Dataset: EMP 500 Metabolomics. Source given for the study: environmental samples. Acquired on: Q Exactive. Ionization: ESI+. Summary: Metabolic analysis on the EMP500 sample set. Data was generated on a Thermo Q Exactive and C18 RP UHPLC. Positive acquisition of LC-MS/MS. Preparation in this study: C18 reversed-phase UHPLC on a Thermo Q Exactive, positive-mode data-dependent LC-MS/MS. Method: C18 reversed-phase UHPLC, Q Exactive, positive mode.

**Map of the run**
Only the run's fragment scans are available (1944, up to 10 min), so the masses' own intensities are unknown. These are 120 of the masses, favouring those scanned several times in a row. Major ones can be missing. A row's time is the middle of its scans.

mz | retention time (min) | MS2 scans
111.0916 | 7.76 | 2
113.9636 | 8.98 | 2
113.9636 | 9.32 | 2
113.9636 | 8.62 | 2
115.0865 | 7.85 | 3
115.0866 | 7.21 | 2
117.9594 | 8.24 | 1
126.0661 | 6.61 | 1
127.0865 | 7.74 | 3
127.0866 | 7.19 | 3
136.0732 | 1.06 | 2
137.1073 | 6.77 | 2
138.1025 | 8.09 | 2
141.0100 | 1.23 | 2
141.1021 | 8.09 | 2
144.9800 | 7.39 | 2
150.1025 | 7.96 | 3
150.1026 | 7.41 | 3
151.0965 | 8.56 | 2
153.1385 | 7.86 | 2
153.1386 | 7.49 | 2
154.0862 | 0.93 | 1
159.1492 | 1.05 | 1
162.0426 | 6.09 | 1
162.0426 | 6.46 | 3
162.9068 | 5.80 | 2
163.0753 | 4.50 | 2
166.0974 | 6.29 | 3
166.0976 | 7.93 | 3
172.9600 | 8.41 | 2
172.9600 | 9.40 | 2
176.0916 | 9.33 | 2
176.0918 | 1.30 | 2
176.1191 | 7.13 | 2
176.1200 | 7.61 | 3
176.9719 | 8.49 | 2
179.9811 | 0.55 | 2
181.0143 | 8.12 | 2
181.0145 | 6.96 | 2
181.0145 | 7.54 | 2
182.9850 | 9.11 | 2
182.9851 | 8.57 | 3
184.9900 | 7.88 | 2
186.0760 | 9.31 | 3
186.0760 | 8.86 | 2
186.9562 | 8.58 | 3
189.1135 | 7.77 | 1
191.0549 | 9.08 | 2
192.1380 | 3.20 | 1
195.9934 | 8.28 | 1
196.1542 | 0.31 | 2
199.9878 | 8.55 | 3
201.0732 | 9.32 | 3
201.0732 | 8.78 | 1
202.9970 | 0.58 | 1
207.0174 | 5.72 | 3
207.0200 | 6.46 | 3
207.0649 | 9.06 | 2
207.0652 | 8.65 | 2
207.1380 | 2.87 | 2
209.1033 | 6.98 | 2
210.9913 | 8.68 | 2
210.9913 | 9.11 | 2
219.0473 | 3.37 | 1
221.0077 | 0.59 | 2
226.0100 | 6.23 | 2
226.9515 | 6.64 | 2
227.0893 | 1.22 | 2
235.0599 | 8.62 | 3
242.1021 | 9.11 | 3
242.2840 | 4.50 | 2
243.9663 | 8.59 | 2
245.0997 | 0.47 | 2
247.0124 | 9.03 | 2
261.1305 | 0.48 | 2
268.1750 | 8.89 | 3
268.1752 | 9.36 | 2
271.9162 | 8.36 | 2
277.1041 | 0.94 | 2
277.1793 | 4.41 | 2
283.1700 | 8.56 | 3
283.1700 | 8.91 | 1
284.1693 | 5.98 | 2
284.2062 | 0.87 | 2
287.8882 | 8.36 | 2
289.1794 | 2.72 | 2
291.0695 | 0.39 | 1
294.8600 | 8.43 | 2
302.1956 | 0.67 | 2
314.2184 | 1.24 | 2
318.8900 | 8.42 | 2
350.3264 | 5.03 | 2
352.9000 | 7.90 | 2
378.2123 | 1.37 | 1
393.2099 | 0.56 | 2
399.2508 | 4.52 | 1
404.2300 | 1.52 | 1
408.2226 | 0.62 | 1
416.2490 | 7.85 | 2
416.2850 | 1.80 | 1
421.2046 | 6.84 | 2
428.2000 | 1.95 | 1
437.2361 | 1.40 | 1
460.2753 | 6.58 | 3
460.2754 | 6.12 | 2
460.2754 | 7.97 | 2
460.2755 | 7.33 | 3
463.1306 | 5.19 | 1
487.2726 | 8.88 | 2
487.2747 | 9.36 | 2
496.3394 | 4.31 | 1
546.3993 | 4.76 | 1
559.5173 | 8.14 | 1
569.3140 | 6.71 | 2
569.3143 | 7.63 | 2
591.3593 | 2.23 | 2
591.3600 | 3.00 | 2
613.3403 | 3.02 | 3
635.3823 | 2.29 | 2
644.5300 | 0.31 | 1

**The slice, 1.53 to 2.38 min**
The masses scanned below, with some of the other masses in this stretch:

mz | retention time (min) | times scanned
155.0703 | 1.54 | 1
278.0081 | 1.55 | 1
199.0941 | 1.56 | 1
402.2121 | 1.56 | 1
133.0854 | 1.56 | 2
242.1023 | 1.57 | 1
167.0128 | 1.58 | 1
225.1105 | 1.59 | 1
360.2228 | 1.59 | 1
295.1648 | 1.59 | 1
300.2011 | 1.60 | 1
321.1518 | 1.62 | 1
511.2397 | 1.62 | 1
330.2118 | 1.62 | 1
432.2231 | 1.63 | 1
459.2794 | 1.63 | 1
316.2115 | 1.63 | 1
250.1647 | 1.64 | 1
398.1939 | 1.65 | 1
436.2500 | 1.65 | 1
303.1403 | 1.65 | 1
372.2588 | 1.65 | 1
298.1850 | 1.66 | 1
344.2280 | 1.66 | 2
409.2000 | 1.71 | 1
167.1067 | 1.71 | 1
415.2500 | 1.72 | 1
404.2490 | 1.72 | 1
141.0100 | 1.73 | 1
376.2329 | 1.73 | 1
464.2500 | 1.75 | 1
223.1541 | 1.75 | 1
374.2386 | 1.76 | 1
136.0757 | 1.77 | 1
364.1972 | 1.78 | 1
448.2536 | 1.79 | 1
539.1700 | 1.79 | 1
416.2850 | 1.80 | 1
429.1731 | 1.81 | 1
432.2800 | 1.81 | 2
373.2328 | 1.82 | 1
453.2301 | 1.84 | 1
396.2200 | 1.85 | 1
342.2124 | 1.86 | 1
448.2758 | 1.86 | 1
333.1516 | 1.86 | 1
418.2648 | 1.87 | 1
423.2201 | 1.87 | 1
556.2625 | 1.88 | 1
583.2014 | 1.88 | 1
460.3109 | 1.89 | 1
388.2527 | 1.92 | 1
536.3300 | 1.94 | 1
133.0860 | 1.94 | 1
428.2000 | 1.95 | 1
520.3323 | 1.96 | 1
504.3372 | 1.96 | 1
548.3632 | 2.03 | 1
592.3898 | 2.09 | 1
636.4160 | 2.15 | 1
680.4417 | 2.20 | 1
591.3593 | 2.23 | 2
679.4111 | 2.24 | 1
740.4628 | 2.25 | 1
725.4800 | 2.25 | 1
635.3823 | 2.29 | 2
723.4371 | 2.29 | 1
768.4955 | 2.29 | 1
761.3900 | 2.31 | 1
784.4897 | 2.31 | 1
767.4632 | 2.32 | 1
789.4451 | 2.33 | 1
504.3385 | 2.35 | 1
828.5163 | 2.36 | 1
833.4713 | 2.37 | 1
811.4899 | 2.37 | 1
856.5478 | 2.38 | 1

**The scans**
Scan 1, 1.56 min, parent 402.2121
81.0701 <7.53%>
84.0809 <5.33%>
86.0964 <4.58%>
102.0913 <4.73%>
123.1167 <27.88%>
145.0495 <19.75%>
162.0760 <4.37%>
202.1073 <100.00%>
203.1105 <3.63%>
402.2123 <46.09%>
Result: Likely formula C19H31NO8 ([M+H]+, ion C19H32NO8+). Confidence 0.98. Class: Carboxylic acids and derivatives.
Ranked candidates for C19H31NO8 [M+H]+: CC1(C)CC(OC(=O)CCC(=O)O)CC(C)(C)N1CCOC(=O)CCC(=O)O (in silico), p=0.22; not listed, p=0.78
Annotated peaks: m/z 81.0701 C6H9+; m/z 84.0809 C5H10N+; m/z 86.0964 C5H12N+; m/z 102.0913 C5H12NO+; m/z 123.1167 C9H15+; m/z 145.0495 C6H9O4+; m/z 162.0760 C6H12NO4+; m/z 202.1073 C9H16NO4+; m/z 402.2123 C19H32NO8+ (precursor)

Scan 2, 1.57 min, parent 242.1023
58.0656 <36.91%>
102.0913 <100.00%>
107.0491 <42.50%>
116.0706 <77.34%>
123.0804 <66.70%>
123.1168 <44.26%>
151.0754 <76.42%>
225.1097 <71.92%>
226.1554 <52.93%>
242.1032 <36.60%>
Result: Ion formula probably C11H16NO5+. Confidence 0.84.
Annotated peaks: m/z 107.0491 C7H7O+; m/z 123.0804 C8H11O+; m/z 123.1168 C9H15+; m/z 151.0754 C9H11O2+ (loss of C2H5NO3); m/z 242.1032 C11H16NO5+ (precursor)

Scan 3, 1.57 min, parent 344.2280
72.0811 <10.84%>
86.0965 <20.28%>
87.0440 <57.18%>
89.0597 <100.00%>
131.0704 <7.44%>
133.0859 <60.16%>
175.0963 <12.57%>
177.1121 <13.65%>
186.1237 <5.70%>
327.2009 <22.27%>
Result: The ion is C14H34NO8+. Confidence 1.00. Class: Organooxygen compounds.
Annotated peaks: m/z 87.0440 C4H7O2+; m/z 89.0597 C4H9O2+; m/z 131.0704 C6H11O3+; m/z 175.0963 C8H15O4+; m/z 177.1121 C8H17O4+; m/z 327.2009 C14H31O8+ (loss of NH3)

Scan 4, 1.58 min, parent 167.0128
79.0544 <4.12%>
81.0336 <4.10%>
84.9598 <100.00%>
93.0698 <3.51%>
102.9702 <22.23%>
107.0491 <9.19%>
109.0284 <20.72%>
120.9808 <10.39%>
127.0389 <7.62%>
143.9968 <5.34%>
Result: Likely calcium adduct ion: CaC5H7N2O2+. Confidence 0.61.

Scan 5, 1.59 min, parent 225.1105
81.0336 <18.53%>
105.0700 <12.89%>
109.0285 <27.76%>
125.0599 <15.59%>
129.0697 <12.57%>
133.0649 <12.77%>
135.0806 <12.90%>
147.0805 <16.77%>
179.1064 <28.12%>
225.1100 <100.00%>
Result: Ion formula probably C10H18NaO4+. This spectrum alone may not be enough to confirm it. Confidence 0.71.
Annotated peaks: m/z 81.0336 C5H5O+; m/z 105.0700 C8H9+; m/z 109.0285 C6H5O2+; m/z 125.0599 C7H9O2+; m/z 129.0697 C10H9+; m/z 133.0649 C9H9O+; m/z 135.0806 C9H11O+; m/z 147.0805 C10H11O+; m/z 225.1100 C10H18NaO4+ (precursor)

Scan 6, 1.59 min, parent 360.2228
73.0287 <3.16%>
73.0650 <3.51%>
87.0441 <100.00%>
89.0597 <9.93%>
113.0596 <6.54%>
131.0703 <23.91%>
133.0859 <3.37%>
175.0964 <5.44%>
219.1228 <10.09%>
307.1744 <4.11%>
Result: Ion formula probably C14H34NO9+. Confidence 0.58.
Annotated peaks: m/z 87.0441 C4H7O2+; m/z 89.0597 C4H9O2+; m/z 113.0596 C6H9O2+; m/z 131.0703 C6H11O3+; m/z 175.0964 C8H15O4+; m/z 307.1744 C14H27O7+ (loss of 2 H2O + NH3)

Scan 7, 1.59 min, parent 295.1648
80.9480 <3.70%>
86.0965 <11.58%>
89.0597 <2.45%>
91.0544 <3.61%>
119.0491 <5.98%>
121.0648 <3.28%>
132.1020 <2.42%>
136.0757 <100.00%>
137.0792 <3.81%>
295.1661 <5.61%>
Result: H-Tyr-Leu-OH, CC(C)CC(NC(=O)C(N)Cc1ccc(O)cc1)C(=O)O or a close isomer (C15H22N2O4, [M+H]+). Confidence 0.93.
Ranked candidates for C15H22N2O4 [M+H]+: H-Tyr-Leu-OH, CC(C)CC(NC(=O)C(N)Cc1ccc(O)cc1)C(=O)O, p=0.39; H-Tyr-Ile-OH, CCC(C)C(NC(=O)C(N)Cc1ccc(O)cc1)C(=O)O, p=0.09; not listed, p=0.52
Annotated peaks: m/z 86.0965 C5H12N+; m/z 119.0491 C8H7O+; m/z 136.0757 C8H10NO+; m/z 295.1661 C15H23N2O4+ (precursor)

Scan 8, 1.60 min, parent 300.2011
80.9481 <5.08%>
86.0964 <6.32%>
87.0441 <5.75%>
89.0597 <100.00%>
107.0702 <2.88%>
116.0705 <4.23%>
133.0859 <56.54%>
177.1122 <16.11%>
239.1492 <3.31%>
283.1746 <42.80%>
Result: Hexaethylene glycol, OCCOCCOCCOCCOCCOCCO; C12H26O7, [M+NH4]+. No standard was run. Confidence 0.93.
Ranked candidates for C12H26O7 [M+NH4]+: Hexaethylene glycol, OCCOCCOCCOCCOCCOCCO, p=0.93; not listed, p=0.07
Annotated peaks: m/z 87.0441 C4H7O2+; m/z 89.0597 C4H9O2+ from *CCOCCO; m/z 283.1746 C12H27O7+ (loss of NH3)

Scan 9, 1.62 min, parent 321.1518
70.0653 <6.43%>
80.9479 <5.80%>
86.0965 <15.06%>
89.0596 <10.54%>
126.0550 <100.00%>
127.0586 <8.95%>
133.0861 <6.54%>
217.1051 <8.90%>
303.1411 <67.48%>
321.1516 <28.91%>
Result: Formula C10H20N6O6 ([M+H]+), rings plus double bonds: 4. No structure assigned.
Annotated peaks: m/z 70.0653 C4H8N+; m/z 86.0965 C5H12N+; m/z 89.0596 C4H9O2+; m/z 126.0550 C6H8NO2+; m/z 217.1051 C6H13N6O3+; m/z 303.1411 C10H19N6O5+ (loss of H2O); m/z 321.1516 C10H21N6O6+ (precursor)

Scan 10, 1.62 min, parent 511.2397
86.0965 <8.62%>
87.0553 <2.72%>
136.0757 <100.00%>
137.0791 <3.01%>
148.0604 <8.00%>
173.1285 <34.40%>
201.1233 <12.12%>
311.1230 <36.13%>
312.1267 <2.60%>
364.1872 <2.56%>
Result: Likely formula C23H34N4O9 ([M+H]+, ion C23H35N4O9+). Confidence 0.98. Class: Polypeptides.
Annotated peaks: m/z 86.0965 C5H12N+; m/z 136.0757 C8H10NO+; m/z 148.0604 C5H10NO4+; m/z 173.1285 C8H17N2O2+; m/z 201.1233 C9H17N2O3+; m/z 311.1230 C14H19N2O6+

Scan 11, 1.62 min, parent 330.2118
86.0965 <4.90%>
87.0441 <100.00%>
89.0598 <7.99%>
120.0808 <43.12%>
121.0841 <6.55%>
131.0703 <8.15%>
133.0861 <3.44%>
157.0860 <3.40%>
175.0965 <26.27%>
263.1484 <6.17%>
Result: The ion is C13H32NO8+. This ion alone may not settle the call. Confidence 0.93.
Annotated peaks: m/z 86.0965 C5H12N+; m/z 87.0441 C4H7O2+; m/z 89.0598 C4H9O2+; m/z 120.0808 C8H10N+; m/z 131.0703 C6H11O3+; m/z 175.0965 C8H15O4+; m/z 263.1484 C12H23O6+

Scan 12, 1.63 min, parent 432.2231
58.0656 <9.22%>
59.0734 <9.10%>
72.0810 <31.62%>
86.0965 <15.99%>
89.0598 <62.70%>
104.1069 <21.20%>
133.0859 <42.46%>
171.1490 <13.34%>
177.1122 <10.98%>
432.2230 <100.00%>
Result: Ion formula probably C20H34NO9+. This spectrum alone may not be enough to confirm it. Confidence 0.60.
Annotated peaks: m/z 89.0598 C4H9O2+; m/z 177.1122 C8H17O4+; m/z 432.2230 C20H34NO9+ (precursor)

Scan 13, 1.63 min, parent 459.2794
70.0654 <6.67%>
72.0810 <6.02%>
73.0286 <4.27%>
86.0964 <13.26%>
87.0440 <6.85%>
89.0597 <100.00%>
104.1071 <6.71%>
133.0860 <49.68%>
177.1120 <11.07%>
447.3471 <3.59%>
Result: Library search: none. No confident formula. Low-mass fragments fit 104.1071 C5H14NO+, 89.0597 C4H9O2+, 87.0440 C4H7O2+, 86.0964 C5H12N+, 72.0810 C4H10N+, 70.0654 C4H8N+.

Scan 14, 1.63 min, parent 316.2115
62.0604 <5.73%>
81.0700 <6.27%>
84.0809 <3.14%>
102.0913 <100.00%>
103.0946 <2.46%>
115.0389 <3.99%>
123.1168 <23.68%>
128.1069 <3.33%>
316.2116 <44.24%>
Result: Likely formula C16H29NO5 ([M+H]+, ion C16H30NO5+). Confidence 0.92.
Ranked candidates for C16H29NO5 [M+H]+: COC(=O)CCC(=O)OCCN1C(C)(C)CC(O)CC1(C)C, p=0.11; CC1(C)CC(OC(=O)CCCC(=O)O)CC(C)(C)N1CCO (in silico), p=0.03; COC(=O)CCC(=O)OC1CC(C)(C)N(CCO)C(C)(C)C1 (in silico), p=0.03; not listed, p=0.83
Annotated peaks: m/z 62.0604 C2H8NO+; m/z 81.0700 C6H9+; m/z 102.0913 C5H12NO+; m/z 123.1168 C9H15+; m/z 316.2116 C16H30NO5+ (precursor)

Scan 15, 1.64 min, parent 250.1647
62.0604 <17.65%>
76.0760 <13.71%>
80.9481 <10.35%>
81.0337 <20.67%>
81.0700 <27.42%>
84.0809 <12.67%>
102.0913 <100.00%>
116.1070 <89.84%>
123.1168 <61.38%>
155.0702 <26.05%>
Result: Ion formula probably C11H24NO5+. Confidence 0.83.
Annotated peaks: m/z 81.0337 C5H5O+; m/z 81.0700 C6H9+; m/z 123.1168 C9H15+; m/z 155.0702 C8H11O3+

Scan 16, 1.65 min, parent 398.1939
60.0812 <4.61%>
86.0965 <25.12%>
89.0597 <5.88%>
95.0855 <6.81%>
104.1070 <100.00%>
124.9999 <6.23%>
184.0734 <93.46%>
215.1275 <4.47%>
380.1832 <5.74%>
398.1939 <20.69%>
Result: Tentatively the lipid LPC 8:1;O (C16H32NO8P, [M+H]+). Confidence 0.53.
Annotated peaks: m/z 60.0812 C3H10N+; m/z 86.0965 C5H12N+; m/z 89.0597 C4H9O2+; m/z 95.0855 C7H11+; m/z 104.1070 C5H14NO+; m/z 124.9999 C2H6O4P+; m/z 184.0734 C5H15NO4P+; m/z 215.1275 C11H19O4+; m/z 380.1832 C16H31NO7P+ (loss of H2O); m/z 398.1939 C16H33NO8P+ (precursor)

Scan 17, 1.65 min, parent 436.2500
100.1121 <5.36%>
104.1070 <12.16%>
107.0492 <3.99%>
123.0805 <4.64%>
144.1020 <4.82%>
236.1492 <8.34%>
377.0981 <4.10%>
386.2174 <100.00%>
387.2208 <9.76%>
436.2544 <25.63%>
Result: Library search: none. No confident formula. Low-mass fragments fit 104.1070 C5H14NO+, 100.1121 C6H14N+.

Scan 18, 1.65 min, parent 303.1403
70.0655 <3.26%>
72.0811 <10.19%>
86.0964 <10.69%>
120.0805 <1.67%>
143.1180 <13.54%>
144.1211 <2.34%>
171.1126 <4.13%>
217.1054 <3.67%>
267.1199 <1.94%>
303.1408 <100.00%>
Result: Appears at about the same time as scan 9, and together they fit one molecule, C10H20N6O6, as [M+H]+ there and [M+H-H2O]+ here. From this scan alone: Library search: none. No confident formula. Neutral losses: 2 H2O to 267.1199. Low-mass fragments fit 86.0964 C5H12N+, 72.0811 C4H10N+, 70.0655 C4H8N+.

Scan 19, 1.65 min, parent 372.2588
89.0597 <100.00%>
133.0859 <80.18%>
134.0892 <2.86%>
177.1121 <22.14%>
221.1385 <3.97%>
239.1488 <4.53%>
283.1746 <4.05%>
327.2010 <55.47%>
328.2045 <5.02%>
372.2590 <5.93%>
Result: Likely formula C16H34O8 ([M+NH4]+, ion C16H38NO8+). Confidence 0.95. Class: Organooxygen compounds.
Ranked candidates for C16H34O8 [M+NH4]+: CCOCCOCCOCCOCCOCCOCCOCCO, p=0.20; not listed, p=0.80
Annotated peaks: m/z 89.0597 C4H9O2+; m/z 177.1121 C8H17O4+; m/z 239.1488 C10H23O6+; m/z 283.1746 C12H27O7+ (loss of C4H11NO); m/z 327.2010 C14H31O8+ (loss of C2H7N); m/z 372.2590 C16H38NO8+ (precursor)

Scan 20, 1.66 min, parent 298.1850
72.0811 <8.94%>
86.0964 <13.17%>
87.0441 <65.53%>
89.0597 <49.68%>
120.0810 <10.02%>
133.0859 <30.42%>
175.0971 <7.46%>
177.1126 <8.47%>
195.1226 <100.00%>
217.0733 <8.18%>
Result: Likely formula C12H24O7 ([M+NH4]+, ion C12H28NO7+). Confidence 0.94.
Ranked candidates for C12H24O7 [M+NH4]+: O=CCOCCOCCOCCOCCOCCO, p=0.40; COC(=O)CCOCCOCCOCCOCCO, p=0.04; CC(C)(OCCOCCOCCOCCO)C(=O)O (in silico), p=0.03; not listed, p=0.53
Annotated peaks: m/z 87.0441 C4H7O2+; m/z 89.0597 C4H9O2+; m/z 177.1126 C8H17O4+; m/z 195.1226 C8H19O5+

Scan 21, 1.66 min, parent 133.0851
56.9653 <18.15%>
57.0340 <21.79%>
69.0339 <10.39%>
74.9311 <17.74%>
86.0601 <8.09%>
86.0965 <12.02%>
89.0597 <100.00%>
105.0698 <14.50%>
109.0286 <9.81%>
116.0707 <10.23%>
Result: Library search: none. No confident formula. Low-mass fragments fit 89.0597 C4H9O2+, 86.0601 C4H8NO+, 57.0340 C3H5O+.

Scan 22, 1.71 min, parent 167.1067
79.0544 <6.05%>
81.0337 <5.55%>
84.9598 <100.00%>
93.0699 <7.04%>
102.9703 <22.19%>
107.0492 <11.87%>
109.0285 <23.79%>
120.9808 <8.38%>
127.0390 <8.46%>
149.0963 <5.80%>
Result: The ion is C10H15O2+. Some main peaks are unassigned, so the spectrum may be mixed.

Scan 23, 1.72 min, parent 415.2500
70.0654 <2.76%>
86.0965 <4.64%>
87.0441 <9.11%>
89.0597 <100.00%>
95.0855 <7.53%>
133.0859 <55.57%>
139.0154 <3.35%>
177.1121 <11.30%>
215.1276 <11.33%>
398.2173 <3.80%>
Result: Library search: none. No confident formula. Low-mass fragments fit 95.0855 C7H11+, 89.0597 C4H9O2+, 87.0441 C4H7O2+.

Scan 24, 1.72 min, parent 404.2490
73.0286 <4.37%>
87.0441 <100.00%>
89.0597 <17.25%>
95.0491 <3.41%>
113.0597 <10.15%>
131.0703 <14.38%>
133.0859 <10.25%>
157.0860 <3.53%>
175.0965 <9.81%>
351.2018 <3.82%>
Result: The ion is C16H38NO10+. This ion alone may not settle the call. Confidence 0.94.
Annotated peaks: m/z 73.0286 C3H5O2+; m/z 87.0441 C4H7O2+; m/z 89.0597 C4H9O2+; m/z 113.0597 C6H9O2+; m/z 131.0703 C6H11O3+; m/z 175.0965 C8H15O4+

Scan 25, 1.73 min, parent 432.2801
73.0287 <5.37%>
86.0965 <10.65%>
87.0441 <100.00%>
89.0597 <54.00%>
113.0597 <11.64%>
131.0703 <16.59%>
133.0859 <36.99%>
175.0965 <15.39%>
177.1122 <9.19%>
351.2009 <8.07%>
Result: [M+NH4]+ of C18H38O10, probably Nonaethylene glycol, OCCOCCOCCOCCOCCOCCOCCOCCOCCO. Confidence 0.76. Class: Organooxygen compounds.
Ranked candidates for C18H38O10 [M+NH4]+: Nonaethylene glycol, OCCOCCOCCOCCOCCOCCOCCOCCOCCO, p=0.76; not listed, p=0.24
Annotated peaks: m/z 73.0287 C3H5O2+; m/z 87.0441 C4H7O2+; m/z 89.0597 C4H9O2+ from *CCOCCO; m/z 113.0597 C6H9O2+; m/z 131.0703 C6H11O3+; m/z 175.0965 C8H15O4+; m/z 177.1122 C8H17O4+ from *CCOCCOCCOCCO; m/z 351.2009 C16H31O8+

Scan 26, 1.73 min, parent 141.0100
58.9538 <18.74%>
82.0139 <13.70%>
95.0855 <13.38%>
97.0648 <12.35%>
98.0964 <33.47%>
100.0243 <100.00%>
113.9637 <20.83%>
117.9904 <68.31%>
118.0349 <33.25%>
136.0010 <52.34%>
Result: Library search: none. No confident formula.

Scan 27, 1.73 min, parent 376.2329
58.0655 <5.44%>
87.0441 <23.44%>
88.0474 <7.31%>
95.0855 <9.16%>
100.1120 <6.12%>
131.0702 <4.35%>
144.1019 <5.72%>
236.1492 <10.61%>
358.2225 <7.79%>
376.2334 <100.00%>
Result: The ion is C18H34NO7+. Confidence 0.93.
Annotated peaks: m/z 58.0655 C3H8N+; m/z 87.0441 C4H7O2+; m/z 95.0855 C7H11+; m/z 100.1120 C6H14N+; m/z 131.0702 C6H11O3+; m/z 144.1019 C7H14NO2+; m/z 236.1492 C10H22NO5+; m/z 358.2225 C18H32NO6+ (loss of H2O); m/z 376.2334 C18H34NO7+ (precursor)

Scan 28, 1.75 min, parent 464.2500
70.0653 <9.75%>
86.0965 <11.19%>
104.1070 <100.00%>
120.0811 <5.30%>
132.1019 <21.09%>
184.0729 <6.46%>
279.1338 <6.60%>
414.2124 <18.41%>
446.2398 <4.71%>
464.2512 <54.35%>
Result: Likely formula C22H33N5O6 ([M+H]+, ion C22H34N5O6+). A better scan would help confirm this. Confidence 0.71.
Ranked candidates for C22H33N5O6 [M+H]+: CC(NC(=O)C(N)Cc1ccccc1)C(=O)NC(C(=O)NC(CCC(N)=O)C(=O)O)C(C)C (in silico), p=0.15; not listed, p=0.85
Annotated peaks: m/z 70.0653 C4H8N+; m/z 86.0965 C5H12N+; m/z 104.1070 C5H14NO+; m/z 120.0811 C8H10N+; m/z 132.1019 C6H14NO2+; m/z 279.1338 C14H19N2O4+; m/z 414.2124 C21H28N5O4+; m/z 446.2398 C22H32N5O5+ (loss of H2O); m/z 464.2512 C22H34N5O6+ (precursor)

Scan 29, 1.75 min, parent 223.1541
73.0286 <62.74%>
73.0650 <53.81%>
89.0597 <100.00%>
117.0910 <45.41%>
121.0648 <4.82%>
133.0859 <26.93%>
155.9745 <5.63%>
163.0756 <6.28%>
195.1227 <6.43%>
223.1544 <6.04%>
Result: Tentatively 3,6,9,12-Tetraoxatetradecan-1-ol, CCOCCOCCOCCOCCO or a related isomer (C10H22O5, [M+H]+). Confidence 0.51. Class: Organooxygen compounds.
Ranked candidates for C10H22O5 [M+H]+: 3,6,9,12-Tetraoxatetradecan-1-ol, CCOCCOCCOCCOCCO, p=0.44; not listed, p=0.56
Annotated peaks: m/z 73.0286 C3H5O2+; m/z 73.0650 C4H9O+; m/z 89.0597 C4H9O2+; m/z 117.0910 C6H13O2+; m/z 121.0648 C8H9O+; m/z 195.1227 C8H19O5+ (loss of C2H4); m/z 223.1544 C10H23O5+ (precursor)

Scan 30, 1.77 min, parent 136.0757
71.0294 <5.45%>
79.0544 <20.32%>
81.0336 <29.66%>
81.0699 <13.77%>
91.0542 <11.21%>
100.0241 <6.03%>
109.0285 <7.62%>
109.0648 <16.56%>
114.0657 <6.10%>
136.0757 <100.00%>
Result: The ion is C8H10NO+. Confidence 1.00.
Annotated peaks: m/z 79.0544 C6H7+ (loss of C2H3NO); m/z 81.0336 C5H5O+ (loss of C3H5N); m/z 81.0699 C6H9+ (loss of C2HNO); m/z 91.0542 C7H7+ (loss of CH3NO); m/z 109.0648 C7H9O+ (loss of HCN); m/z 136.0757 C8H10NO+ (precursor)

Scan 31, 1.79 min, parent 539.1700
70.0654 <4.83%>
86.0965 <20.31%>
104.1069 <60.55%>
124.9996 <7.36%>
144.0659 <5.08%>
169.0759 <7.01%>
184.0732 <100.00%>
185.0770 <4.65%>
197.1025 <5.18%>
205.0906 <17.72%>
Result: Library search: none. No confident formula. Low-mass fragments fit 144.0659 C6H10NO3+, 104.1069 C5H14NO+, 86.0965 C5H12N+.

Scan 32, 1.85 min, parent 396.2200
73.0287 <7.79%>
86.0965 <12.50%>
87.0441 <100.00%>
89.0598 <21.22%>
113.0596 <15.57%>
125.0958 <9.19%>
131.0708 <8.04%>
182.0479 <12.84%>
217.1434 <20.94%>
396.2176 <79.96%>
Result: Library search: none. Candidate ion formulas, none certain: C21H34NO4S+, score 0.89. If right, neutral C21H33NO4S, [M+H]+. If C21H34NO4S+: peaks explained: 217.1434 C11H21O4+, 182.0479 C5H12NO4S+, 131.0708 C6H11O3+, 125.0958 C8H13O+, 113.0596 C6H9O2+, 87.0441 C4H7O2+, 86.0965 C5H12N+, 73.0287 C3H5O2+.

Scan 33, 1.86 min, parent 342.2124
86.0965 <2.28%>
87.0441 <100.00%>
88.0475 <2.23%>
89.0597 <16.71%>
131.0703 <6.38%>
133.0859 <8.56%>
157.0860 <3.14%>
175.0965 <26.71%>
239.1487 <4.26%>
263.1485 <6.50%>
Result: Likely formula C14H28O8 ([M+NH4]+, ion C14H32NO8+). Confidence 0.99.
Ranked candidates for C14H28O8 [M+NH4]+: formylmethyl hexaethylene glycol, O=CCOCCOCCOCCOCCOCCOCCO, p=0.20; O=C(O)CCCOCCOCCOCCOCCOCCO (in silico), p=0.04; 1,4,7,10,13,16-hexaoxacycloicosane-18,19-diol, OC1COCCOCCOCCOCCOCCOCC1O, p=0.04; not listed, p=0.72
Annotated peaks: m/z 87.0441 C4H7O2+; m/z 89.0597 C4H9O2+; m/z 131.0703 C6H11O3+; m/z 175.0965 C8H15O4+; m/z 239.1487 C10H23O6+; m/z 263.1485 C12H23O6+

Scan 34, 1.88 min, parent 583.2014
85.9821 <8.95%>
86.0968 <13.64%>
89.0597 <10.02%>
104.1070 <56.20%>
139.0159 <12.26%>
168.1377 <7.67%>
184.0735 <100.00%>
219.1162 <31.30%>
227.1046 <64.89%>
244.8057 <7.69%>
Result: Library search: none. No confident formula. Low-mass fragments fit 104.1070 C5H14NO+, 89.0597 C4H9O2+, 86.0968 C5H12N+.

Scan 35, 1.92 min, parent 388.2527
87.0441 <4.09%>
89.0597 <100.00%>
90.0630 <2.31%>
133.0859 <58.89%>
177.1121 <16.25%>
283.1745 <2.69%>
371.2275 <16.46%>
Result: Octaethylene glycol, OCCOCCOCCOCCOCCOCCOCCOCCO; C16H34O9, [M+NH4]+. No standard was run. Confidence 0.90. Class: Organooxygen compounds.
Ranked candidates for C16H34O9 [M+NH4]+: Octaethylene glycol, OCCOCCOCCOCCOCCOCCOCCOCCO, p=0.90; not listed, p=0.10
Annotated peaks: m/z 87.0441 C4H7O2+; m/z 89.0597 C4H9O2+ from *CCOCCO; m/z 177.1121 C8H17O4+ from *CCOCCOCCOCCO; m/z 371.2275 C16H35O9+ (loss of NH3)

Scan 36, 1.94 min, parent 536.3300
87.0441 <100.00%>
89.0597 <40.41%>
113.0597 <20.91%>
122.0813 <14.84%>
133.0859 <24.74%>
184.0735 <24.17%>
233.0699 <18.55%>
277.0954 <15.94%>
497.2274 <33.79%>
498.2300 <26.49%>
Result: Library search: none. No confident formula. Low-mass fragments fit 122.0813 C4H12NO3+, 113.0597 C6H9O2+, 89.0597 C4H9O2+, 87.0441 C4H7O2+.

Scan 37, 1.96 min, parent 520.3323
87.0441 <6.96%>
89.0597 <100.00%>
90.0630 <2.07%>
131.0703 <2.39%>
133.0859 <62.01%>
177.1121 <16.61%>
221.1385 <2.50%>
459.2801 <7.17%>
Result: [M+NH4]+, C22H46O12, OCCOCCOCCOCCOCCOCCOCCOCCOCCOCCOCCO, undecaethylene glycol [level 2]. (Organic oxygen compounds / Organooxygen compounds).
Annotated peaks: m/z 87.0441 C4H7O2+; m/z 89.0597 C4H9O2+ from *CCOCCO; m/z 131.0703 C6H11O3+; m/z 177.1121 C8H17O4+ from *CCOCCOCCOCCO; m/z 221.1385 C10H21O5+ from *CCOCCOCCOCCOCCO

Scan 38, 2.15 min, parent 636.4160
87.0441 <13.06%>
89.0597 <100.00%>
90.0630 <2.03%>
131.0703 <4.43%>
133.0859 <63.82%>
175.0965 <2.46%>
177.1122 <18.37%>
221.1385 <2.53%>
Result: Likely formula C28H58O14 ([M+NH4]+, ion C28H62NO14+). Confidence 0.94.
Ranked candidates for C28H58O14 [M+NH4]+: CCOCCOCCOCCOCCOCCOCCOCCOCCOCCOCCOCCOCCOCCO, p=0.19; OCCOCCOCCOCCOCCOCCOCCCCOCCOCCOCCOCCOCCOCCO (in silico), p=0.13; not listed, p=0.68
Annotated peaks: m/z 87.0441 C4H7O2+; m/z 89.0597 C4H9O2+; m/z 131.0703 C6H11O3+; m/z 177.1122 C8H17O4+

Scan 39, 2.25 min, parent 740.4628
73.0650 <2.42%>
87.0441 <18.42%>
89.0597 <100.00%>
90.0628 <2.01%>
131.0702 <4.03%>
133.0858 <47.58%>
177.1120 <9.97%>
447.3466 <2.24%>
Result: [M+NH4]+ of C32H66O17, probably HO-PEG16-OH, OCCOCCOCCOCCOCCOCCOCCOCCOCCOCCOCCOCCOCCOCCOCCOCCO. Confidence 0.84. Class: Organooxygen compounds.
Ranked candidates for C32H66O17 [M+NH4]+: HO-PEG16-OH, OCCOCCOCCOCCOCCOCCOCCOCCOCCOCCOCCOCCOCCOCCOCCOCCO, p=0.84; not listed, p=0.16
Annotated peaks: m/z 87.0441 C4H7O2+; m/z 89.0597 C4H9O2+ from *CCOCCO; m/z 131.0702 C6H11O3+; m/z 177.1120 C8H17O4+ from *CCOCCOCCOCCO

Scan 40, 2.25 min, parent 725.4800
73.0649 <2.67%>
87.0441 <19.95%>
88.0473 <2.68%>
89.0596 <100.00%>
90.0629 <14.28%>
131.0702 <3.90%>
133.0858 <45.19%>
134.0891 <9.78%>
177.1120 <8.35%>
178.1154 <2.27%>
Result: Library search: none. Candidate ion formulas, none certain: C38H70NaO11+, score 0.28. Low-mass fragments fit 89.0596 C4H9O2+, 87.0441 C4H7O2+.

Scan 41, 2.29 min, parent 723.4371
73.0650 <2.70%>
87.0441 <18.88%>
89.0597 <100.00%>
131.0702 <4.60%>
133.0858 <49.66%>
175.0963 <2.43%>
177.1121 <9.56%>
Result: Appears at about the same time as scan 39, and the two masses fit one molecule, C32H66O17, as [M+NH4]+ there and [M+H]+ here. HO-PEG16-OH, OCCOCCOCCOCCOCCOCCOCCOCCOCCOCCOCCOCCOCCOCCOCCOCCO; C32H66O17, [M+H]+. No standard was run. Confidence 0.95. Class: Organooxygen compounds.
Ranked candidates for C32H66O17 [M+H]+: HO-PEG16-OH, OCCOCCOCCOCCOCCOCCOCCOCCOCCOCCOCCOCCOCCOCCOCCOCCO, p=0.95; not listed, p=0.05
Annotated peaks: m/z 87.0441 C4H7O2+; m/z 89.0597 C4H9O2+ from *CCOCCO; m/z 131.0702 C6H11O3+; m/z 177.1121 C8H17O4+ from *CCOCCOCCOCCO

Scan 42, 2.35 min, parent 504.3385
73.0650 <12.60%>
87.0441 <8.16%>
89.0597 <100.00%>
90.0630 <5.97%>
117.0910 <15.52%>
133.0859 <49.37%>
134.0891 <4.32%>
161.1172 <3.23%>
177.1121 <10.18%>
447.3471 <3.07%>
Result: [M+NH4]+ of C22H46O11; best candidate, uncertain: CCOCCOCCOCCOCCOCCOCCOCCOCCOCCOCCO. Confidence 0.61. Class: Organooxygen compounds.
Ranked candidates for C22H46O11 [M+NH4]+: CCOCCOCCOCCOCCOCCOCCOCCOCCOCCOCCO, p=0.61; OCCOCCOCCOCCOCCCCOCCOCCOCCOCCOCCO, p=0.03; not listed, p=0.36
Annotated peaks: m/z 73.0650 C4H9O+; m/z 87.0441 C4H7O2+; m/z 89.0597 C4H9O2+; m/z 117.0910 C6H13O2+; m/z 177.1121 C8H17O4+

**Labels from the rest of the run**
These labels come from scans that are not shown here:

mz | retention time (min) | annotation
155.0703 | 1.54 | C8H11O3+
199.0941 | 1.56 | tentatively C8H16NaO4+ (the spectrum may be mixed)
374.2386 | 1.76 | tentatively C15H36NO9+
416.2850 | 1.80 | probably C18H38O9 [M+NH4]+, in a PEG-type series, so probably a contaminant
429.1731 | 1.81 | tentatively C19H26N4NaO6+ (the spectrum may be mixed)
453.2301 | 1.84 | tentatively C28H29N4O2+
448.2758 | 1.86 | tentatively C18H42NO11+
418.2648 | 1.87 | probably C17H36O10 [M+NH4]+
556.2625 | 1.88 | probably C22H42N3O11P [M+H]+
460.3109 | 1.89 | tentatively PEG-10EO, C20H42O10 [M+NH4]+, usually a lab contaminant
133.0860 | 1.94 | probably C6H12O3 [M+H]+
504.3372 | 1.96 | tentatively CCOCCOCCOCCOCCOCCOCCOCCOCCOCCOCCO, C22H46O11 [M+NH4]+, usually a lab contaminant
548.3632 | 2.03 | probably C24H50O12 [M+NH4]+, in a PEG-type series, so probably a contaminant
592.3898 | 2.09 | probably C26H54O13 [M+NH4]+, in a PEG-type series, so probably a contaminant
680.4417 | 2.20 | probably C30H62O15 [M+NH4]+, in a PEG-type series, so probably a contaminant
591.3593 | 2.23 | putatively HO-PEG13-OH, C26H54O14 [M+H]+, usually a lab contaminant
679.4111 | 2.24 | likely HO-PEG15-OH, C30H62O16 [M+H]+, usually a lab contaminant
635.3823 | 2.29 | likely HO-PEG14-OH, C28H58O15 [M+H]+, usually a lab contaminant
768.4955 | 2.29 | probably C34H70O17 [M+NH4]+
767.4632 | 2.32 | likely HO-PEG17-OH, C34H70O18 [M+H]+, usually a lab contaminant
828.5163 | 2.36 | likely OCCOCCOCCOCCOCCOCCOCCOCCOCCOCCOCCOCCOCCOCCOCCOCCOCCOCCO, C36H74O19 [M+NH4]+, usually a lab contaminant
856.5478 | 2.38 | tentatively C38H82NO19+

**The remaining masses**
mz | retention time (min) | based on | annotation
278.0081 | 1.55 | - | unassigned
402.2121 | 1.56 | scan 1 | probably C19H31NO8 [M+H]+
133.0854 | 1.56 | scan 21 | unassigned
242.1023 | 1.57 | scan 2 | tentatively C11H16NO5+
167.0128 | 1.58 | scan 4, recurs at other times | probably a calcium adduct ion (perhaps background, or a peak's tail)
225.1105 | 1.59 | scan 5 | tentatively C10H18NaO4+
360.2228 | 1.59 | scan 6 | tentatively C14H34NO9+
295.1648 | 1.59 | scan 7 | H-Tyr-Leu-OH or an isomer, C15H22N2O4 [M+H]+
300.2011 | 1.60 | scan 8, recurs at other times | Hexaethylene glycol, C12H26O7 [M+NH4]+, usually a lab contaminant (perhaps background, or a peak's tail)
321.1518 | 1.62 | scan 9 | probably C10H20N6O6 [M+H]+
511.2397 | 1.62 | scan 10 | probably C23H34N4O9 [M+H]+
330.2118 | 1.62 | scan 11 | probably C13H32NO8+
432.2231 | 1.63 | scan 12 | tentatively C20H34NO9+
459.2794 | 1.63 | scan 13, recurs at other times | unassigned (perhaps background, or a peak's tail)
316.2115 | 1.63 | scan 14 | probably C16H29NO5 [M+H]+
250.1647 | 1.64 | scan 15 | tentatively C11H24NO5+
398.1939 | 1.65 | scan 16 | tentatively LPC 8:1;O, C16H32NO8P [M+H]+
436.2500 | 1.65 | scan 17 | unassigned
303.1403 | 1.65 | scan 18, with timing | probably [M+Na]+ of the molecule that gives 298.1850 (C12H24O7)
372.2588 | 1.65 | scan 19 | probably C16H34O8 [M+NH4]+, in a PEG-type series, so probably a contaminant
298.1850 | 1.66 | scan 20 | probably C12H24O7 [M+NH4]+
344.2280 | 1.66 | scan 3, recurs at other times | C14H34NO8+ (perhaps background, or a peak's tail)
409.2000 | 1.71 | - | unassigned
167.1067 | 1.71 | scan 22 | probably C10H15O2+ (the spectrum may be mixed)
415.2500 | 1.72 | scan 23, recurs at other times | unassigned (perhaps background, or a peak's tail)
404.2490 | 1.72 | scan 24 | probably C16H38NO10+
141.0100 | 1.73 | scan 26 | unassigned
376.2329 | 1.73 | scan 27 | C18H34NO7+
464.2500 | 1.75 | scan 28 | probably C22H33N5O6 [M+H]+
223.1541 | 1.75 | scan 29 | tentatively 3,6,9,12-Tetraoxatetradecan-1-ol or an isomer, C10H22O5 [M+H]+, usually a lab contaminant
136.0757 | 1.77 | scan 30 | C8H10NO+
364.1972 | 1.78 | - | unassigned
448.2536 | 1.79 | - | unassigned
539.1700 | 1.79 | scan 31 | unassigned
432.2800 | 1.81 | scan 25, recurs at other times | likely Nonaethylene glycol, C18H38O10 [M+NH4]+, usually a lab contaminant (perhaps background, or a peak's tail)
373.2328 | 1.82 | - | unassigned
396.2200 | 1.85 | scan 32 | unassigned
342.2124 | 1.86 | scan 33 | probably C14H28O8 [M+NH4]+
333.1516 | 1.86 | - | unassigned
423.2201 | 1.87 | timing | probably [M+Na]+ of the molecule that gives 418.2648 (C17H36O10)
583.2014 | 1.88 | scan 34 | unassigned
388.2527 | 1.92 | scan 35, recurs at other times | Octaethylene glycol, C16H34O9 [M+NH4]+, usually a lab contaminant (perhaps background, or a peak's tail)
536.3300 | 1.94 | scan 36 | unassigned
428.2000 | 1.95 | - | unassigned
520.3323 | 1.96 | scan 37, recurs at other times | putatively undecaethylene glycol, C22H46O12 [M+NH4]+, usually a lab contaminant (perhaps background, or a peak's tail)
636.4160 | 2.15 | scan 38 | probably C28H58O14 [M+NH4]+, in a PEG-type series, so probably a contaminant
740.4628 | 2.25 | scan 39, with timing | probably [M+NH4]+ of the molecule that gives 723.4371 (HO-PEG16-OH), usually a lab contaminant
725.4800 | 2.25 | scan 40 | unassigned
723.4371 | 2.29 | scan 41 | HO-PEG16-OH, C32H66O17 [M+H]+, usually a lab contaminant
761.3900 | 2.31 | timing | probably [M+K]+ of the molecule that gives 723.4371 (HO-PEG16-OH), usually a lab contaminant
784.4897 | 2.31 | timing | probably [M+NH4]+ of the molecule that gives 767.4632 (likely HO-PEG17-OH), usually a lab contaminant
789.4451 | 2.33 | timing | probably [M+Na]+ of the molecule that gives 767.4632 (likely HO-PEG17-OH), usually a lab contaminant
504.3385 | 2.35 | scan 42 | tentatively CCOCCOCCOCCOCCOCCOCCOCCOCCOCCOCCO, C22H46O11 [M+NH4]+, usually a lab contaminant
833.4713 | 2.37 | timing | probably [M+Na]+ of the molecule that gives 828.5163 (C36H74O19), usually a lab contaminant
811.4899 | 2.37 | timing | probably [M+H]+ of the molecule that gives 828.5163 (C36H74O19), usually a lab contaminant

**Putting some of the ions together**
- At 1.66 min, 2 masses probably come from one molecule, C12H24O7: 298.1850 [M+NH4]+ and 303.1403 [M+Na]+.
- At 1.87 min, 2 masses probably come from one molecule, C17H36O10: 418.2648 [M+NH4]+ and 423.2201 [M+Na]+.
- At 2.29 min, 3 masses probably come from one molecule, HO-PEG16-OH (C32H66O17), usually a lab contaminant: 723.4371 [M+H]+, 740.4628 [M+NH4]+ and 761.3900 [M+K]+.
- At 2.32 min, 3 masses probably come from one molecule, likely HO-PEG17-OH (C34H70O18), usually a lab contaminant: 767.4632 [M+H]+, 789.4451 [M+Na]+ and 784.4897 [M+NH4]+.
- At 2.36 min, 3 masses probably come from one molecule, likely OCCOCCOCCOCCOCCOCCOCCOCCOCCOCCOCCOCCOCCOCCOCCOCCOCCOCCO (C36H74O19), usually a lab contaminant: 828.5163 [M+NH4]+, 811.4899 [M+H]+ and 833.4713 [M+Na]+.